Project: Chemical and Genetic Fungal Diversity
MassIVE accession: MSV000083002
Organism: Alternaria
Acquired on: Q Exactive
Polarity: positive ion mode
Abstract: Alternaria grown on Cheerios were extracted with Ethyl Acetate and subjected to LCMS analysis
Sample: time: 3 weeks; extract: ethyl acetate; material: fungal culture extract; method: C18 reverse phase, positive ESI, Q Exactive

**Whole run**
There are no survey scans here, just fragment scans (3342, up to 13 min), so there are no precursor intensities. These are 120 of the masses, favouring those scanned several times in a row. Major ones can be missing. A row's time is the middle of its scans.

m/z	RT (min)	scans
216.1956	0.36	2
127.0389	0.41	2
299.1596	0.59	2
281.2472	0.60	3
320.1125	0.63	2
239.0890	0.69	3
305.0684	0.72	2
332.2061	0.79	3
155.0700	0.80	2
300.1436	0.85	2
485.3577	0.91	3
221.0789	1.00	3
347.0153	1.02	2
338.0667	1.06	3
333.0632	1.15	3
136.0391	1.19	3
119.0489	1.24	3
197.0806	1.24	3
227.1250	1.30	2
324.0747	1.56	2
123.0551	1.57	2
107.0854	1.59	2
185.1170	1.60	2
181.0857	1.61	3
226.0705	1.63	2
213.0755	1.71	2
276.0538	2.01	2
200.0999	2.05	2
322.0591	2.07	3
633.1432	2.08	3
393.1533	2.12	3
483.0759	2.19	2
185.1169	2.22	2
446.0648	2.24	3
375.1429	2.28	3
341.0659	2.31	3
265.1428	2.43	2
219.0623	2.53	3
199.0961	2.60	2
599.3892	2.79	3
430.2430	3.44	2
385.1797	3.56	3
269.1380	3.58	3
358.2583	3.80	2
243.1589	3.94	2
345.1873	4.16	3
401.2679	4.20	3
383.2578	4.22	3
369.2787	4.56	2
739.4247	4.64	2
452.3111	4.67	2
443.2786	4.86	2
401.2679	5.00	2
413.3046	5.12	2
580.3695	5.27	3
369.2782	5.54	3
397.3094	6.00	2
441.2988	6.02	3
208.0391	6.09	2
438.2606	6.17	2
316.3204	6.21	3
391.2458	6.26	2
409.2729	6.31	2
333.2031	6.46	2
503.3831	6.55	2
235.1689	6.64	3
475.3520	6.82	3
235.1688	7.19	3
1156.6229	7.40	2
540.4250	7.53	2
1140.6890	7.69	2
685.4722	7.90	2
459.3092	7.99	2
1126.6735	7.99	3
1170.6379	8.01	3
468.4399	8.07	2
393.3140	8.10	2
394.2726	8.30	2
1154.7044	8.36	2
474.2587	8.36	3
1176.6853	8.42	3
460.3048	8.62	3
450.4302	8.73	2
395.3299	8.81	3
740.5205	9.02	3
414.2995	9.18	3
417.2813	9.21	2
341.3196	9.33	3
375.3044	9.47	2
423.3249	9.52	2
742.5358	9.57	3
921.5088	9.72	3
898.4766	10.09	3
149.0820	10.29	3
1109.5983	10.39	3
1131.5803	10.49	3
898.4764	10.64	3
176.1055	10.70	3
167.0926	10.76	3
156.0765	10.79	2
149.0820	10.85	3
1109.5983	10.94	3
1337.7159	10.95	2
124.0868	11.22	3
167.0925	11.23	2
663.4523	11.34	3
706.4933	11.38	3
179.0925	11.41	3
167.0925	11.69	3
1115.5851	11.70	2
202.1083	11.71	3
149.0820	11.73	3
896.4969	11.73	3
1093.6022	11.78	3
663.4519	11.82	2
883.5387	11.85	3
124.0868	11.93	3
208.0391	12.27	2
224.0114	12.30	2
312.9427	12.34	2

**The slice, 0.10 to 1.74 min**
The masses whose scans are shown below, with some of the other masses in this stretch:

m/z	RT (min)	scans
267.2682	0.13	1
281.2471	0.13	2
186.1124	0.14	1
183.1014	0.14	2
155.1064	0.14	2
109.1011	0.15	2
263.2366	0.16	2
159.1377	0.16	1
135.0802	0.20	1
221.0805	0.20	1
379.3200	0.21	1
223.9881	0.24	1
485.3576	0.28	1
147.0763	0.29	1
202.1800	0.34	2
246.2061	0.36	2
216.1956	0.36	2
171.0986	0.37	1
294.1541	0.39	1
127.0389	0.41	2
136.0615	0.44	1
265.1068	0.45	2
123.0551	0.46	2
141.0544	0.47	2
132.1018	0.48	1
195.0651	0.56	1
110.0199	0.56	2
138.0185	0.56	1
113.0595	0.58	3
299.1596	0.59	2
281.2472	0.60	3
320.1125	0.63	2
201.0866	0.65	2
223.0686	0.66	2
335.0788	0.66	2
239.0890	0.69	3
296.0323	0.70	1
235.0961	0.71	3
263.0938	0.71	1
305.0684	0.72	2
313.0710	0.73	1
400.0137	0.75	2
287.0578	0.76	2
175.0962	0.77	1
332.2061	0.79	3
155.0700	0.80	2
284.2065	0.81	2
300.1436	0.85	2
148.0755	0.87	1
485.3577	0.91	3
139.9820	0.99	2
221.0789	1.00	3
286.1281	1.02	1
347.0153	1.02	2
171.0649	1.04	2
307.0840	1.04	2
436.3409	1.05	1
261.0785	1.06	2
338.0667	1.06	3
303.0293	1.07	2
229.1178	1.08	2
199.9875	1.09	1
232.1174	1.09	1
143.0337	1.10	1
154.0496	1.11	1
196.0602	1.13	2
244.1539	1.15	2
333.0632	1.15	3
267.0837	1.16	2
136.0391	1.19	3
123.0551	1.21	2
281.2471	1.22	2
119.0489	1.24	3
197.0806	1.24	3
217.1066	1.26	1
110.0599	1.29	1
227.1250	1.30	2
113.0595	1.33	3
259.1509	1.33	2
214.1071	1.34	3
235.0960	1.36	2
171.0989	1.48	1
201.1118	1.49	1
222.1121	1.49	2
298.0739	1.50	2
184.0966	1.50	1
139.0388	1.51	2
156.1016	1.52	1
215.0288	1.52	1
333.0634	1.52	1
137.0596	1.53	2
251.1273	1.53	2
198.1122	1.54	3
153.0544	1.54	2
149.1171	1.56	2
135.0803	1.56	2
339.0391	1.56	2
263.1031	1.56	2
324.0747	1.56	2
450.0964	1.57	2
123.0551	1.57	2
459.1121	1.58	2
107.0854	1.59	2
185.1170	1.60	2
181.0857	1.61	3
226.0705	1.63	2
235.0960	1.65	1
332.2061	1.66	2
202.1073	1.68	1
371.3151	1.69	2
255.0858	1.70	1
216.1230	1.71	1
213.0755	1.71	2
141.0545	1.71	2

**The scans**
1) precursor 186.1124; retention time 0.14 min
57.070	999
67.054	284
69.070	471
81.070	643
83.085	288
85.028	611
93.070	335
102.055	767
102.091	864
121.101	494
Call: Tentative composition C9H16NO3+.
Fragment ions: 57.070 = C4H9+; 67.054 = C5H7+; 69.070 = C5H9+; 81.070 = C6H9+; 83.085 = C6H11+; 85.028 = C4H5O2+; 93.070 = C7H9+ (C2H7NO3 lost); 102.055 = C4H8NO2+ (C5H8O lost); 102.091 = C5H12NO+ (C4H4O2 lost)

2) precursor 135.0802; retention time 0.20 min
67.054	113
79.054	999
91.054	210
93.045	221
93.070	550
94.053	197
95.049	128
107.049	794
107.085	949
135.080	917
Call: The ion is C9H11O+. A better scan would help confirm this.
Fragment ions: 67.054 = C5H7+ (C4H4O lost); 79.054 = C6H7+ (C3H4O lost); 91.054 = C7H7+ (C2H4O lost); 93.070 = C7H9+ (C2H2O lost); 95.049 = C6H7O+ (C3H4 lost); 107.049 = C7H7O+ (C2H4 lost); 107.085 = C8H11+ (CO lost); 135.080 = C9H11O+ (precursor)

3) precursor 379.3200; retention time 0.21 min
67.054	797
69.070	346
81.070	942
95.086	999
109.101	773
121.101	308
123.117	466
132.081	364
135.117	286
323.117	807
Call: Tentatively the lipid FA 24:3;O (C24H42O3, [M+H]+).
Fragment ions: 67.054 = C5H7+; 69.070 = C5H9+; 81.070 = C6H9+; 95.086 = C7H11+; 109.101 = C8H13+; 121.101 = C9H13+; 123.117 = C9H15+; 135.117 = C10H15+

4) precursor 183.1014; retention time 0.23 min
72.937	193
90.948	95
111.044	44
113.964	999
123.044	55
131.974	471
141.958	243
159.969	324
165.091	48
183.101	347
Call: Reads as inorganic or metal-containing ion.

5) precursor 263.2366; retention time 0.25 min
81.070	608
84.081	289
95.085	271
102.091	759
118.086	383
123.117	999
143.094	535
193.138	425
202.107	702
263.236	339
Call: Fragments with one fitting formula: 123.117 C9H15+, 95.085 C7H11+, 81.070 C6H9+. No formula scored well. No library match.

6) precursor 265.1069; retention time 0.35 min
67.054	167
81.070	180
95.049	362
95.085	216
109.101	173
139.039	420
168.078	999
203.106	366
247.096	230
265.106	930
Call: The ion is C14H17O5+.
Fragment ions: 67.054 = C5H7+; 81.070 = C6H9+; 95.049 = C6H7O+; 95.085 = C7H11+; 109.101 = C8H13+; 139.039 = C7H7O3+; 168.078 = C9H12O3+•; 203.106 = C13H15O2+ (CH2O3 lost); 247.096 = C14H15O4+ (H2O lost); 265.106 = C14H17O5+ (precursor)

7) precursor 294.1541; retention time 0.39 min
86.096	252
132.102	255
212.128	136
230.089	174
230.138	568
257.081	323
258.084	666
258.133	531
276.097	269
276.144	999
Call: Ion C12H24NO7+, likely [M+H]+ of C12H23NO7; structure open.
Fragment ions: 86.096 = C5H12N+; 132.102 = C6H14NO2+; 212.128 = C11H18NO3+; 230.138 = C11H20NO4+ (CH2O2 + H2O lost); 258.133 = C12H20NO5+ (2 H2O lost); 276.144 = C12H22NO6+ (H2O lost)

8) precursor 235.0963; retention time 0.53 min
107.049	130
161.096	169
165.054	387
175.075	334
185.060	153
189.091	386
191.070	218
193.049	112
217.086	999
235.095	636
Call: Ion C13H15O4+, likely [M+H]+ of C13H14O4; structure open.
Fragment ions: 107.049 = C7H7O+; 161.096 = C11H13O+ (C2H2O3 lost); 165.054 = C9H9O3+ (C4H6O lost); 175.075 = C11H11O2+ (C2H4O2 lost); 185.060 = C12H9O2+; 189.091 = C12H13O2+ (CH2O2 lost); 191.070 = C11H11O3+ (C2H4O lost); 193.049 = C10H9O4+ (C3H6 lost); 217.086 = C13H13O3+ (H2O lost); 235.095 = C13H15O4+ (precursor)

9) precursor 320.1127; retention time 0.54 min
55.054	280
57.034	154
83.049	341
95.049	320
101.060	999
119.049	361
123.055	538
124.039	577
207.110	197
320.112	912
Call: The ion is C16H18NO6+. A better scan would help confirm this.
Fragment ions: 55.054 = C4H7+; 57.034 = C3H5O+; 83.049 = C5H7O+; 95.049 = C6H7O+; 101.060 = C5H9O2+; 119.049 = C8H7O+; 124.039 = C6H6NO2+; 320.112 = C16H18NO6+ (precursor)

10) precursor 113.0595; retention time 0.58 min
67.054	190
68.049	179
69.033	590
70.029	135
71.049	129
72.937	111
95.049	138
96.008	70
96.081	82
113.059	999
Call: The ion is C6H9O2+.
Chance of each structure for C6H10O3 [M+H-H2O]+: (Hydroxyethyl)methacrylate, C=C(C)C(=O)OCCO: 0.14; something else: 0.86
Fragment ions: 67.054 = C5H7+ (CH2O2 lost); 69.033 = C4H5O+ (C2H4O lost); 71.049 = C4H7O+ (C2H2O lost); 95.049 = C6H7O+ (H2O lost); 113.059 = C6H9O2+ (precursor)

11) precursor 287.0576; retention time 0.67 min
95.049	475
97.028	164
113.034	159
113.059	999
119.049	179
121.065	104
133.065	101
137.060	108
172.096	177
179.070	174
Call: Ranked ion formulas (unconfirmed): C15H12ClN2O2+, score 0.68; C12H15O6S+, score 0.12. Top candidate: [M+H]+ of C15H11ClN2O2. Under C15H12ClN2O2+: assigned product ions: 137.060 C8H9O2+, 133.065 C9H9O+, 121.065 C8H9O+, 119.049 C8H7O+, 113.034 C4H5N2O2+, 97.028 C5H5O2+, 95.049 C6H7O+. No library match.

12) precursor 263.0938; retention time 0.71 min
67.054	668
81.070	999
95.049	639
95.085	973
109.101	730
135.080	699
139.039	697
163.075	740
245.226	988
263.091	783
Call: Tentative composition C14H15O5+.
Fragment ions: 67.054 = C5H7+; 81.070 = C6H9+; 95.049 = C6H7O+; 95.085 = C7H11+; 135.080 = C9H11O+; 139.039 = C7H7O3+; 163.075 = C10H11O2+; 263.091 = C14H15O5+ (precursor)

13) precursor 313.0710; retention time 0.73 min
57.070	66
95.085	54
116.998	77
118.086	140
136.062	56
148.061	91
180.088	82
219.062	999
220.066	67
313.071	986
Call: Tentative composition C12H18NaO6S+.
Fragment ions: 57.070 = C4H9+; 95.085 = C7H11+; 116.998 = C2H6NaO2S+; 219.062 = C10H12NaO4+ (C2H6O2S lost); 313.071 = C12H18NaO6S+ (precursor)

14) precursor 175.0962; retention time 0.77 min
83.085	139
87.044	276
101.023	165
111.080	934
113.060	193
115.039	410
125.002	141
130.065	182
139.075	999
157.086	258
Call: Ion C8H15O4+, likely [M+H]+ of C8H14O4; structure open.
Fragment ions: 83.085 = C6H11+ (C2H4O4 lost); 87.044 = C4H7O2+ (C4H8O2 lost); 101.023 = C4H5O3+ (C4H10O lost); 111.080 = C7H11O+ (CH2O2 + H2O lost); 113.060 = C6H9O2+ (C2H6O2 lost); 115.039 = C5H7O3+ (C3H8O lost); 139.075 = C8H11O2+ (2 H2O lost); 157.086 = C8H13O3+ (H2O lost)

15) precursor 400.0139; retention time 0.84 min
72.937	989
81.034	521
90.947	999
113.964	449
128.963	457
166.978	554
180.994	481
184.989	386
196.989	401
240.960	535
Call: Likely iron adduct ion: FeC14H18NO7S+.

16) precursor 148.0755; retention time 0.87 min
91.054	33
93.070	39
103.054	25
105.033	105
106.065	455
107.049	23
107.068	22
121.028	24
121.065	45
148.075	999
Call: The ion is C9H10NO+.
Fragment ions: 91.054 = C7H7+ (C2H3NO lost); 93.070 = C7H9+ (C2HNO lost); 103.054 = C8H7+ (CH3NO lost); 105.033 = C7H5O+ (C2H5N lost); 106.065 = C7H8N+ (C2H2O lost); 107.049 = C7H7O+ (C2H3N lost); 121.065 = C8H9O+ (HCN lost); 148.075 = C9H10NO+ (precursor)

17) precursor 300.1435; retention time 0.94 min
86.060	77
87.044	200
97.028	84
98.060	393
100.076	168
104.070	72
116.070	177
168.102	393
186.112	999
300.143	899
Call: The ion is C14H22NO6+.
Fragment ions: 86.060 = C4H8NO+; 87.044 = C4H7O2+; 97.028 = C5H5O2+; 98.060 = C5H8NO+; 100.076 = C5H10NO+; 104.070 = C4H10NO2+; 116.070 = C5H10NO2+; 168.102 = C9H14NO2+; 186.112 = C9H16NO3+; 300.143 = C14H22NO6+ (precursor)

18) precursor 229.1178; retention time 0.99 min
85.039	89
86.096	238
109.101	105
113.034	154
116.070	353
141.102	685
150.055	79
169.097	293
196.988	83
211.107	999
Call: Ion C10H17N2O4+, likely [M+H]+ of C10H16N2O4; structure open. Likely class: Carboxylic acids and derivatives.
Chance of each structure for C10H16N2O4 [M+H]+: CC(C)CC1NC(=O)C(CC(=O)O)NC1=O: 0.23; something else: 0.77
Fragment ions: 85.039 = C3H5N2O+; 86.096 = C5H12N+; 109.101 = C8H13+; 113.034 = C4H5N2O2+; 116.070 = C5H10NO2+; 141.102 = C7H13N2O+ (C3H4O3 lost); 150.055 = C8H8NO2+; 169.097 = C8H13N2O2+ (C2H4O2 lost); 211.107 = C10H15N2O3+ (H2O lost)

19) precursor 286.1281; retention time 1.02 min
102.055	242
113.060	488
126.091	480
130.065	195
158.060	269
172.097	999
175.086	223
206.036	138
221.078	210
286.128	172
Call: Ion C13H20NO6+, likely [M+H]+ of C13H19NO6; structure open. Likely class: Carboxylic acids and derivatives.
Fragment ions: 102.055 = C4H8NO2+; 113.060 = C6H9O2+; 126.091 = C7H12NO+; 130.065 = C9H8N+; 158.060 = C10H8NO+; 172.097 = C8H14NO3+; 286.128 = C13H20NO6+ (precursor)

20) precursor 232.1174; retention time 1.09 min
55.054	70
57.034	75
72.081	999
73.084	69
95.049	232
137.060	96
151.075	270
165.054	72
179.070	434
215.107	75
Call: The ion is C10H18NO5+.
Fragment ions: 55.054 = C4H7+; 57.034 = C3H5O+; 95.049 = C6H7O+; 137.060 = C8H9O2+; 151.075 = C9H11O2+; 165.054 = C9H9O3+; 179.070 = C10H11O3+ (2 H2O + NH3 lost)

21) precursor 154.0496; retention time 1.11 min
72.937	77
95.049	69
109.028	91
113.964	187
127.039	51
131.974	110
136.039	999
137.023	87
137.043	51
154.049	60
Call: Ion C7H8NO3+, likely [M+H]+ of C7H7NO3; structure open.
Fragment ions: 95.049 = C6H7O+ (CHNO2 lost); 109.028 = C6H5O2+ (CH3NO lost); 127.039 = C6H7O3+ (HCN lost); 136.039 = C7H6NO2+ (H2O lost); 137.023 = C7H5O3+ (NH3 lost); 154.049 = C7H8NO3+ (precursor)

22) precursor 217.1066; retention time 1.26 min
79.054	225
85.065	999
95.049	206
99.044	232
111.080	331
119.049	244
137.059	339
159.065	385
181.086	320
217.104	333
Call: Formula only (level 4): ion C10H17O5+; adduct uncertain.
Fragment ions: 79.054 = C6H7+; 85.065 = C5H9O+; 95.049 = C6H7O+; 99.044 = C5H7O2+; 111.080 = C7H11O+; 119.049 = C8H7O+; 137.059 = C8H9O2+; 159.065 = C7H11O4+ (C3H6O lost); 181.086 = C10H13O3+ (2 H2O lost); 217.104 = C10H17O5+ (precursor)

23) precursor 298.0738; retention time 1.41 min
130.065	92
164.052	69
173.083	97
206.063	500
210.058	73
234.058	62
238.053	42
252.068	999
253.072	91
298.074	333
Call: Ion C13H16NO5S+, likely [M+H]+ of C13H15NO5S; structure open.
Fragment ions: 130.065 = C9H8N+; 164.052 = C9H10NS+; 206.063 = C11H12NOS+ (C2H4O4 lost); 210.058 = C10H12NO2S+ (C3H4O3 lost); 234.058 = C12H12NO2S+ (CH2O2 + H2O lost); 238.053 = C11H12NO3S+ (C2H4O2 lost); 252.068 = C12H14NO3S+ (CH2O2 lost); 298.074 = C13H16NO5S+ (precursor)

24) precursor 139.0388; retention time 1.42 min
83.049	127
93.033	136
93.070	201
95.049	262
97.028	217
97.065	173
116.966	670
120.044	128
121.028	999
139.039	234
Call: Ion C7H7O3+, likely [M+H]+ of C7H6O3; structure open.
Chance of each structure for C7H6O3 [M+H]+: 3-(furan-2-yl)prop-2-enoic acid, O=C(O)C=Cc1ccco1: 0.07; 5-(2-oxopropylidene)furan-2-one, CC(=O)C=C1C=CC(=O)O1: 0.05; something else: 0.88
Fragment ions: 83.049 = C5H7O+ (C2O2 lost); 93.033 = C6H5O+ (CH2O2 lost); 95.049 = C6H7O+ (CO2 lost); 97.028 = C5H5O2+ (C2H2O lost); 121.028 = C7H5O2+ (H2O lost); 139.039 = C7H7O3+ (precursor)

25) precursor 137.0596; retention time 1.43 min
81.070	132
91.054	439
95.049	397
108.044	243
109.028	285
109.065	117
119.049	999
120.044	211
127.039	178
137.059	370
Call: The ion is C8H9O2+.
Fragment ions: 81.070 = C6H9+ (C2O2 lost); 91.054 = C7H7+ (CH2O2 lost); 95.049 = C6H7O+ (C2H2O lost); 109.028 = C6H5O2+ (C2H4 lost); 109.065 = C7H9O+ (CO lost); 119.049 = C8H7O+ (H2O lost); 137.059 = C8H9O2+ (precursor)

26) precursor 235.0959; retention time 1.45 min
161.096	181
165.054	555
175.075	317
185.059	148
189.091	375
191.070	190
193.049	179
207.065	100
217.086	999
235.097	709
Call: The ion is C13H15O4+.
Fragment ions: 161.096 = C11H13O+ (C2H2O3 lost); 165.054 = C9H9O3+ (C4H6O lost); 175.075 = C11H11O2+ (C2H4O2 lost); 185.059 = C12H9O2+; 189.091 = C12H13O2+ (CH2O2 lost); 191.070 = C11H11O3+ (C2H4O lost); 193.049 = C10H9O4+ (C3H6 lost); 207.065 = C11H11O4+ (C2H4 lost); 217.086 = C13H13O3+ (H2O lost); 235.097 = C13H15O4+ (precursor)

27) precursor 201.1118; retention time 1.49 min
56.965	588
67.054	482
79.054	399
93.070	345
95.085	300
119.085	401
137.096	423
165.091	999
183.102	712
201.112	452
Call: The ion is C10H17O4+.
Fragment ions: 67.054 = C5H7+; 79.054 = C6H7+; 93.070 = C7H9+; 95.085 = C7H11+; 119.085 = C9H11+; 137.096 = C9H13O+ (CH2O2 + H2O lost); 165.091 = C10H13O2+ (2 H2O lost); 201.112 = C10H17O4+ (precursor)

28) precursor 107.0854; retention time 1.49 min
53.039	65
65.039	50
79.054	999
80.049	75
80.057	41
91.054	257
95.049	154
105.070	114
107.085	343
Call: The ion is C8H11+.
Chance of each structure for C8H12O [M+H-H2O]+: 2,5-dimethylcyclohexa-2,4-dien-1-ol, CC1=CC=C(C)C(O)C1: 0.07; 1,5-dimethylcyclohexa-2,4-dien-1-ol, CC1=CC=CC(C)(O)C1: 0.06; 1,4-dimethylcyclohexa-2,4-dien-1-ol, CC1=CCC(C)(O)C=C1: 0.05; something else: 0.82
Fragment ions: 53.039 = C4H5+ (C4H6 lost); 65.039 = C5H5+ (C3H6 lost); 79.054 = C6H7+ (C2H4 lost); 91.054 = C7H7+ (CH4 lost); 107.085 = C8H11+ (precursor)

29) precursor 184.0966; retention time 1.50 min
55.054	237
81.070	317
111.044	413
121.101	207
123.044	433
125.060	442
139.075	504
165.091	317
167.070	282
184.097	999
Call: Ion C9H14NO3+, likely [M+H]+ of C9H13NO3; structure open.
Chance of each structure for C9H13NO3 [M+H]+: 3-Aipta, CC(=O)C1=C(O)C(C(C)C)NC1=O: 0.19; something else: 0.81
Fragment ions: 55.054 = C4H7+; 81.070 = C6H9+; 111.044 = C6H7O2+ (C3H7NO lost); 123.044 = C7H7O2+ (C2H7NO lost); 125.060 = C7H9O2+ (C2H5NO lost); 139.075 = C8H11O2+ (CH3NO lost); 167.070 = C9H11O3+ (NH3 lost); 184.097 = C9H14NO3+ (precursor)

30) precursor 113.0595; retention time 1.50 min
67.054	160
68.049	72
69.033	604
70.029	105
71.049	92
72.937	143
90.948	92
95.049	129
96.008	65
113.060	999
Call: The ion is C6H9O2+.
Chance of each structure for C6H10O3 [M+H-H2O]+: (Hydroxyethyl)methacrylate, C=C(C)C(=O)OCCO: 0.14; something else: 0.86
Fragment ions: 67.054 = C5H7+ (CH2O2 lost); 69.033 = C4H5O+ (C2H4O lost); 71.049 = C4H7O+ (C2H2O lost); 95.049 = C6H7O+ (H2O lost); 113.060 = C6H9O2+ (precursor)

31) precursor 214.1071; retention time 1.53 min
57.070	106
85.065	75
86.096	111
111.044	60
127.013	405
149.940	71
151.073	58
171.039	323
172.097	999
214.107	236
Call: The ion is C10H16NO4+.
Fragment ions: 57.070 = C4H9+; 85.065 = C5H9O+; 86.096 = C5H12N+; 111.044 = C6H7O2+; 172.097 = C8H14NO3+ (C2H2O lost); 214.107 = C10H16NO4+ (precursor)

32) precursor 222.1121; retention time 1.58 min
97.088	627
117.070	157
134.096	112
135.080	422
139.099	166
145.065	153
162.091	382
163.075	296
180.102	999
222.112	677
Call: The ion is C12H16NO3+.
Fragment ions: 117.070 = C9H9+; 134.096 = C9H12N+ (C3H4O3 lost); 135.080 = C9H11O+ (C3H5NO2 lost); 145.065 = C10H9O+ (C2H7NO2 lost); 162.091 = C10H12NO+ (C2H4O2 lost); 163.075 = C10H11O2+ (C2H5NO lost); 180.102 = C10H14NO2+ (C2H2O lost); 222.112 = C12H16NO3+ (precursor)

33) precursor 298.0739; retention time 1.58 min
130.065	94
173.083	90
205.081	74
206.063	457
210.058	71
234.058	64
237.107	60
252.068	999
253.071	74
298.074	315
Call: Ion C13H16NO5S+, likely [M+H]+ of C13H15NO5S; structure open.
Fragment ions: 130.065 = C9H8N+; 206.063 = C11H12NOS+ (C2H4O4 lost); 210.058 = C10H12NO2S+ (C3H4O3 lost); 234.058 = C12H12NO2S+ (CH2O2 + H2O lost); 252.068 = C12H14NO3S+ (CH2O2 lost); 298.074 = C13H16NO5S+ (precursor)

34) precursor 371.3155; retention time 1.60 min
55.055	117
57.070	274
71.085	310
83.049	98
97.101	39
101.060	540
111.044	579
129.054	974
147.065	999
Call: C22H42O4, seen as [M+H]+. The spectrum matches Di(2-ethylhexyl) adipate, O(CC(CC)CCCC)C(=O)CCCCC(=O)OCC(CC)CCCC (MSI level 2). Class: Lipids and lipid-like molecules / Fatty Acyls.
Fragment ions: 55.055 = C4H7+; 57.070 = C4H9+ (piece *CCCC); 71.085 = C5H11+; 83.049 = C5H7O+; 101.060 = C5H9O2+; 111.044 = C6H7O2+; 129.054 = C6H9O3+; 147.065 = C6H11O4+

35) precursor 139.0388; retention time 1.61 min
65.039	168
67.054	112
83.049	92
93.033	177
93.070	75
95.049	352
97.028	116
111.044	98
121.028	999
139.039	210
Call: The ion is C7H7O3+.
Fragment ions: 65.039 = C5H5+ (C2H2O3 lost); 67.054 = C5H7+ (C2O3 lost); 83.049 = C5H7O+ (C2O2 lost); 93.033 = C6H5O+ (CH2O2 lost); 95.049 = C6H7O+ (CO2 lost); 97.028 = C5H5O2+ (C2H2O lost); 111.044 = C6H7O2+ (CO lost); 121.028 = C7H5O2+ (H2O lost); 139.039 = C7H7O3+ (precursor)

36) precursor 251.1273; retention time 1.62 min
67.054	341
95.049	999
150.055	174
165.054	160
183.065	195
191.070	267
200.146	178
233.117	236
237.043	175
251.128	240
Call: Ion C14H19O4+, likely [M+H]+ of C14H18O4; structure open.
Fragment ions: 67.054 = C5H7+; 95.049 = C6H7O+; 165.054 = C9H9O3+ (C5H10O lost); 183.065 = C9H11O4+ (C5H8 lost); 191.070 = C11H11O3+ (C3H8O lost); 233.117 = C14H17O3+ (H2O lost); 251.128 = C14H19O4+ (precursor)

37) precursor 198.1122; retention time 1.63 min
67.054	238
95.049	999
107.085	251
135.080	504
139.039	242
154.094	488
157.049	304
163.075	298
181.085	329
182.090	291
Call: Ion C10H16NO3+, likely [M+NH4]+ of C10H12O3; structure open.
Fragment ions: 67.054 = C5H7+; 95.049 = C6H7O+; 107.085 = C8H11+ (C2H5NO3 lost); 135.080 = C9H11O+ (CH5NO2 lost); 139.039 = C7H7O3+ (C3H9N lost); 163.075 = C10H11O2+ (H2O + NH3 lost); 181.085 = C10H13O3+ (NH3 lost)

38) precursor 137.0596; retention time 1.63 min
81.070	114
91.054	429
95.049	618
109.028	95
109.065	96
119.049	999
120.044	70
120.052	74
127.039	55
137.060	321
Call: The ion is C8H9O2+.
Fragment ions: 81.070 = C6H9+ (C2O2 lost); 91.054 = C7H7+ (CH2O2 lost); 95.049 = C6H7O+ (C2H2O lost); 109.028 = C6H5O2+ (C2H4 lost); 109.065 = C7H9O+ (CO lost); 119.049 = C8H7O+ (H2O lost); 137.060 = C8H9O2+ (precursor)

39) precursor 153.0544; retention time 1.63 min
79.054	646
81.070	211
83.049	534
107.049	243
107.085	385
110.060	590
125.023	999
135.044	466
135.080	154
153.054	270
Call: The ion is C8H9O3+. May be an in-source fragment.
Fragment ions: 79.054 = C6H7+ (C2H2O3 lost); 81.070 = C6H9+ (C2O3 lost); 83.049 = C5H7O+ (C3H2O2 lost); 107.049 = C7H7O+ (CH2O2 lost); 125.023 = C6H5O3+ (C2H4 lost); 135.044 = C8H7O2+ (H2O lost); 153.054 = C8H9O3+ (precursor)

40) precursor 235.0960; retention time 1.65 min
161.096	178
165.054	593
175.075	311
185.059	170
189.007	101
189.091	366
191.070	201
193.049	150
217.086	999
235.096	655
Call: The ion is C13H15O4+.
Fragment ions: 161.096 = C11H13O+ (C2H2O3 lost); 165.054 = C9H9O3+ (C4H6O lost); 175.075 = C11H11O2+ (C2H4O2 lost); 185.059 = C12H9O2+; 189.091 = C12H13O2+ (CH2O2 lost); 191.070 = C11H11O3+ (C2H4O lost); 193.049 = C10H9O4+ (C3H6 lost); 217.086 = C13H13O3+ (H2O lost); 235.096 = C13H15O4+ (precursor)

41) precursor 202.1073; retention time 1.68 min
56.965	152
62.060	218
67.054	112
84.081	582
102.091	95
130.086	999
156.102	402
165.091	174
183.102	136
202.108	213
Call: The ion is C9H16NO4+. Likely class: Carboxylic acids and derivatives.
Fragment ions: 62.060 = C2H8NO+; 67.054 = C5H7+; 84.081 = C5H10N+; 102.091 = C5H12NO+; 130.086 = C6H12NO2+ (C3H4O2 lost); 156.102 = C8H14NO2+ (CH2O2 lost); 202.108 = C9H16NO4+ (precursor)

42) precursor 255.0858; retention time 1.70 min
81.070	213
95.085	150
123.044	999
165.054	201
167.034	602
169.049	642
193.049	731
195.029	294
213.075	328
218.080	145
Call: Ion C12H15O6+, likely [M+H]+ of C12H14O6; structure open.
Fragment ions: 81.070 = C6H9+; 95.085 = C7H11+; 123.044 = C7H7O2+; 165.054 = C9H9O3+ (C3H6O3 lost); 167.034 = C8H7O4+ (C4H8O2 lost); 169.049 = C8H9O4+ (C4H6O2 lost); 193.049 = C10H9O4+ (C2H6O2 lost); 195.029 = C9H7O5+ (C3H8O lost); 213.075 = C10H13O5+ (C2H2O lost)

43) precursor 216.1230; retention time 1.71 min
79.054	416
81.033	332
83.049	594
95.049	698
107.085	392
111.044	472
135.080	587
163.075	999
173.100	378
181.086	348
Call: The ion is C10H18NO4+.
Fragment ions: 79.054 = C6H7+; 81.033 = C5H5O+; 83.049 = C5H7O+; 95.049 = C6H7O+; 107.085 = C8H11+; 111.044 = C6H7O2+; 135.080 = C9H11O+; 163.075 = C10H11O2+ (2 H2O + NH3 lost); 181.086 = C10H13O3+ (H2O + NH3 lost)

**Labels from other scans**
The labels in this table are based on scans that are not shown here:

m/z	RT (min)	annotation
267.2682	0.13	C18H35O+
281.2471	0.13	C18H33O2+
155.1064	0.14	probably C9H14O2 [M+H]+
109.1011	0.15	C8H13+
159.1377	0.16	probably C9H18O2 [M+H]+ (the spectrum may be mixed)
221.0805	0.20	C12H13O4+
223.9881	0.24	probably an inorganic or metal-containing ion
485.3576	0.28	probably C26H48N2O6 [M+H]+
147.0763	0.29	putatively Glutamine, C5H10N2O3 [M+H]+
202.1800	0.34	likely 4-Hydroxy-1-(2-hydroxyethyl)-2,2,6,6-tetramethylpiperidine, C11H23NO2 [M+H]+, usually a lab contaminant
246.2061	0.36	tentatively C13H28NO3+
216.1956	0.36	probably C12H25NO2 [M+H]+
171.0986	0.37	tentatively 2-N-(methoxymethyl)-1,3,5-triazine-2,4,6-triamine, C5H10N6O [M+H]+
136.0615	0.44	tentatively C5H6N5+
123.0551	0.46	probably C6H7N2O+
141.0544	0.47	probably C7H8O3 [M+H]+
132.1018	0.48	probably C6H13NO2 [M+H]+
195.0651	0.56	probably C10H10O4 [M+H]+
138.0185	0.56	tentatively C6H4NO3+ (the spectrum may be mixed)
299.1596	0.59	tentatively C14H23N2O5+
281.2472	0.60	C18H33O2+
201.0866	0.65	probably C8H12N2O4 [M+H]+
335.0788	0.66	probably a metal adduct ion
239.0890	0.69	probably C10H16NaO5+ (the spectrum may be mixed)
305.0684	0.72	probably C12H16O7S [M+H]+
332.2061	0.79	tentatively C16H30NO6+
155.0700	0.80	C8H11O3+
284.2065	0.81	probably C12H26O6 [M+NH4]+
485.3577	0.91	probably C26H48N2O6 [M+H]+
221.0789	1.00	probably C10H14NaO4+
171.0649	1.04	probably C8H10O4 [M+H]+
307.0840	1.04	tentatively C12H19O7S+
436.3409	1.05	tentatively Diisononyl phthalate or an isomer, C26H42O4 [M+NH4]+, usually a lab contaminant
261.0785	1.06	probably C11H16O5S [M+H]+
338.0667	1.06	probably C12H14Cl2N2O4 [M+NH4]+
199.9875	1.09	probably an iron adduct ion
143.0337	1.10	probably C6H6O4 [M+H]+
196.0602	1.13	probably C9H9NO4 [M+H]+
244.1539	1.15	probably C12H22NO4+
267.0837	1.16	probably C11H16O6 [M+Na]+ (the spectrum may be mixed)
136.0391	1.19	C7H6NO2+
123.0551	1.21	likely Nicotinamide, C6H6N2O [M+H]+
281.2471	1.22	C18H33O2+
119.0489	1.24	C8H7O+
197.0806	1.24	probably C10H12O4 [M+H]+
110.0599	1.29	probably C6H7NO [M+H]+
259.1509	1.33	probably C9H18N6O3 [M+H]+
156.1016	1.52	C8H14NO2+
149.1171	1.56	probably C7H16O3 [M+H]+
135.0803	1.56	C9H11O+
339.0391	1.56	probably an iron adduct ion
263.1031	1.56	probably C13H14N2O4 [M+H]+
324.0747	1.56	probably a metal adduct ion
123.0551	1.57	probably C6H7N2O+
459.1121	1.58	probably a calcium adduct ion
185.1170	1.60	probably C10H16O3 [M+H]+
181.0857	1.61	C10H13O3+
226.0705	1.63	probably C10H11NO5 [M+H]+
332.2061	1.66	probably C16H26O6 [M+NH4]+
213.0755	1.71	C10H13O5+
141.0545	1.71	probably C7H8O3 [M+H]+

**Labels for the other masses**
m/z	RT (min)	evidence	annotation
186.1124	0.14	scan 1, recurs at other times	tentatively C9H16NO3+ (perhaps background, or a peak's tail)
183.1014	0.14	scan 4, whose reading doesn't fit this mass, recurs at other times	not assigned (perhaps background, or a peak's tail)
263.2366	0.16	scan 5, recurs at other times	not assigned (perhaps background, or a peak's tail)
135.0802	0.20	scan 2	probably C9H11O+
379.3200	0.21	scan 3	tentatively FA 24:3;O, C24H42O3 [M+H]+
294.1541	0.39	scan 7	probably C12H23NO7 [M+H]+
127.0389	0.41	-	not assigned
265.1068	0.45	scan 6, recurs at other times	C14H17O5+ (perhaps background, or a peak's tail)
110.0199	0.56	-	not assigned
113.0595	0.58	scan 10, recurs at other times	C6H9O2+ (perhaps background, or a peak's tail)
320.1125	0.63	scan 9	probably C16H18NO6+
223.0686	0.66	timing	probably [M+Na]+ of the molecule that gives 201.0866 (C8H12N2O4)
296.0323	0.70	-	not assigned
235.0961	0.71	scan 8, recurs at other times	probably C13H14O4 [M+H]+ (perhaps background, or a peak's tail)
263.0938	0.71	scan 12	tentatively C14H15O5+
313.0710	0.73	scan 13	tentatively C12H18NaO6S+
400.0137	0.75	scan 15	probably an iron adduct ion
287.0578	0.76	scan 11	not assigned
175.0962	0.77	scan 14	probably C8H14O4 [M+H]+
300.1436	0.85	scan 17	C14H22NO6+
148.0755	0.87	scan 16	C9H10NO+
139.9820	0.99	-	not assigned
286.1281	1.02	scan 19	probably C13H19NO6 [M+H]+
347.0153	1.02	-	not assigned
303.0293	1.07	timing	probably [M+H-H2O]+ of the molecule that gives 338.0667 (C12H14Cl2N2O4)
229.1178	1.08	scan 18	probably C10H16N2O4 [M+H]+
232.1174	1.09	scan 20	C10H18NO5+
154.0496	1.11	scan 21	probably C7H7NO3 [M+H]+
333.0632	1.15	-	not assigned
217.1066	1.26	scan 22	C10H17O5+
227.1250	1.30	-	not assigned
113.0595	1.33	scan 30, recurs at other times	C6H9O2+ (perhaps background, or a peak's tail)
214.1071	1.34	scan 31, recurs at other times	C10H16NO4+ (perhaps background, or a peak's tail)
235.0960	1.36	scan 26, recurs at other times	C13H15O4+ (perhaps background, or a peak's tail)
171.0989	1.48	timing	probably [M+Na]+ of the molecule that gives 149.1171 (C7H16O3)
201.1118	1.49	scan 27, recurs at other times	C10H17O4+ (perhaps background, or a peak's tail)
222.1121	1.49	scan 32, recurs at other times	C12H16NO3+ (perhaps background, or a peak's tail)
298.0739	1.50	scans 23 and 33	probably C13H15NO5S [M+H]+
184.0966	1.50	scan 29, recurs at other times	probably C9H13NO3 [M+H]+ (perhaps background, or a peak's tail)
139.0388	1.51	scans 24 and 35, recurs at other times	probably C7H6O3 [M+H]+ (perhaps background, or a peak's tail)
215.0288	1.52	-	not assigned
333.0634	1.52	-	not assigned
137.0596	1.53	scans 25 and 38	C8H9O2+
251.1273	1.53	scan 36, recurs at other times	probably C14H18O4 [M+H]+ (perhaps background, or a peak's tail)
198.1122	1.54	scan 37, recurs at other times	probably C10H12O3 [M+NH4]+ (perhaps background, or a peak's tail)
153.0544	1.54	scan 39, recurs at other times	C8H9O3+ (perhaps background, or a peak's tail)
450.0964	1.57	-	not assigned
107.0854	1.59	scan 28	C8H11+
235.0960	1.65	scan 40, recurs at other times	C13H15O4+ (perhaps background, or a peak's tail)
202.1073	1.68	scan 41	C9H16NO4+
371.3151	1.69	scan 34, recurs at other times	putatively Di(2-ethylhexyl) adipate, C22H42O4 [M+H]+, usually a lab contaminant (perhaps background, or a peak's tail)
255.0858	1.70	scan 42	probably C12H14O6 [M+H]+
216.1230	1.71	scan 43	C10H18NO4+

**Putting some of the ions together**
- At 0.65 min, 2 masses probably come from one molecule, C8H12N2O4: 201.0866 [M+H]+ and 223.0686 [M+Na]+.
- At 1.06 min, 2 masses probably come from one molecule, C12H14Cl2N2O4: 338.0667 [M+NH4]+ and 303.0293 [M+H-H2O]+.
- At 1.56 min, 2 masses probably come from one molecule, C7H16O3: 149.1171 [M+H]+ and 171.0989 [M+Na]+.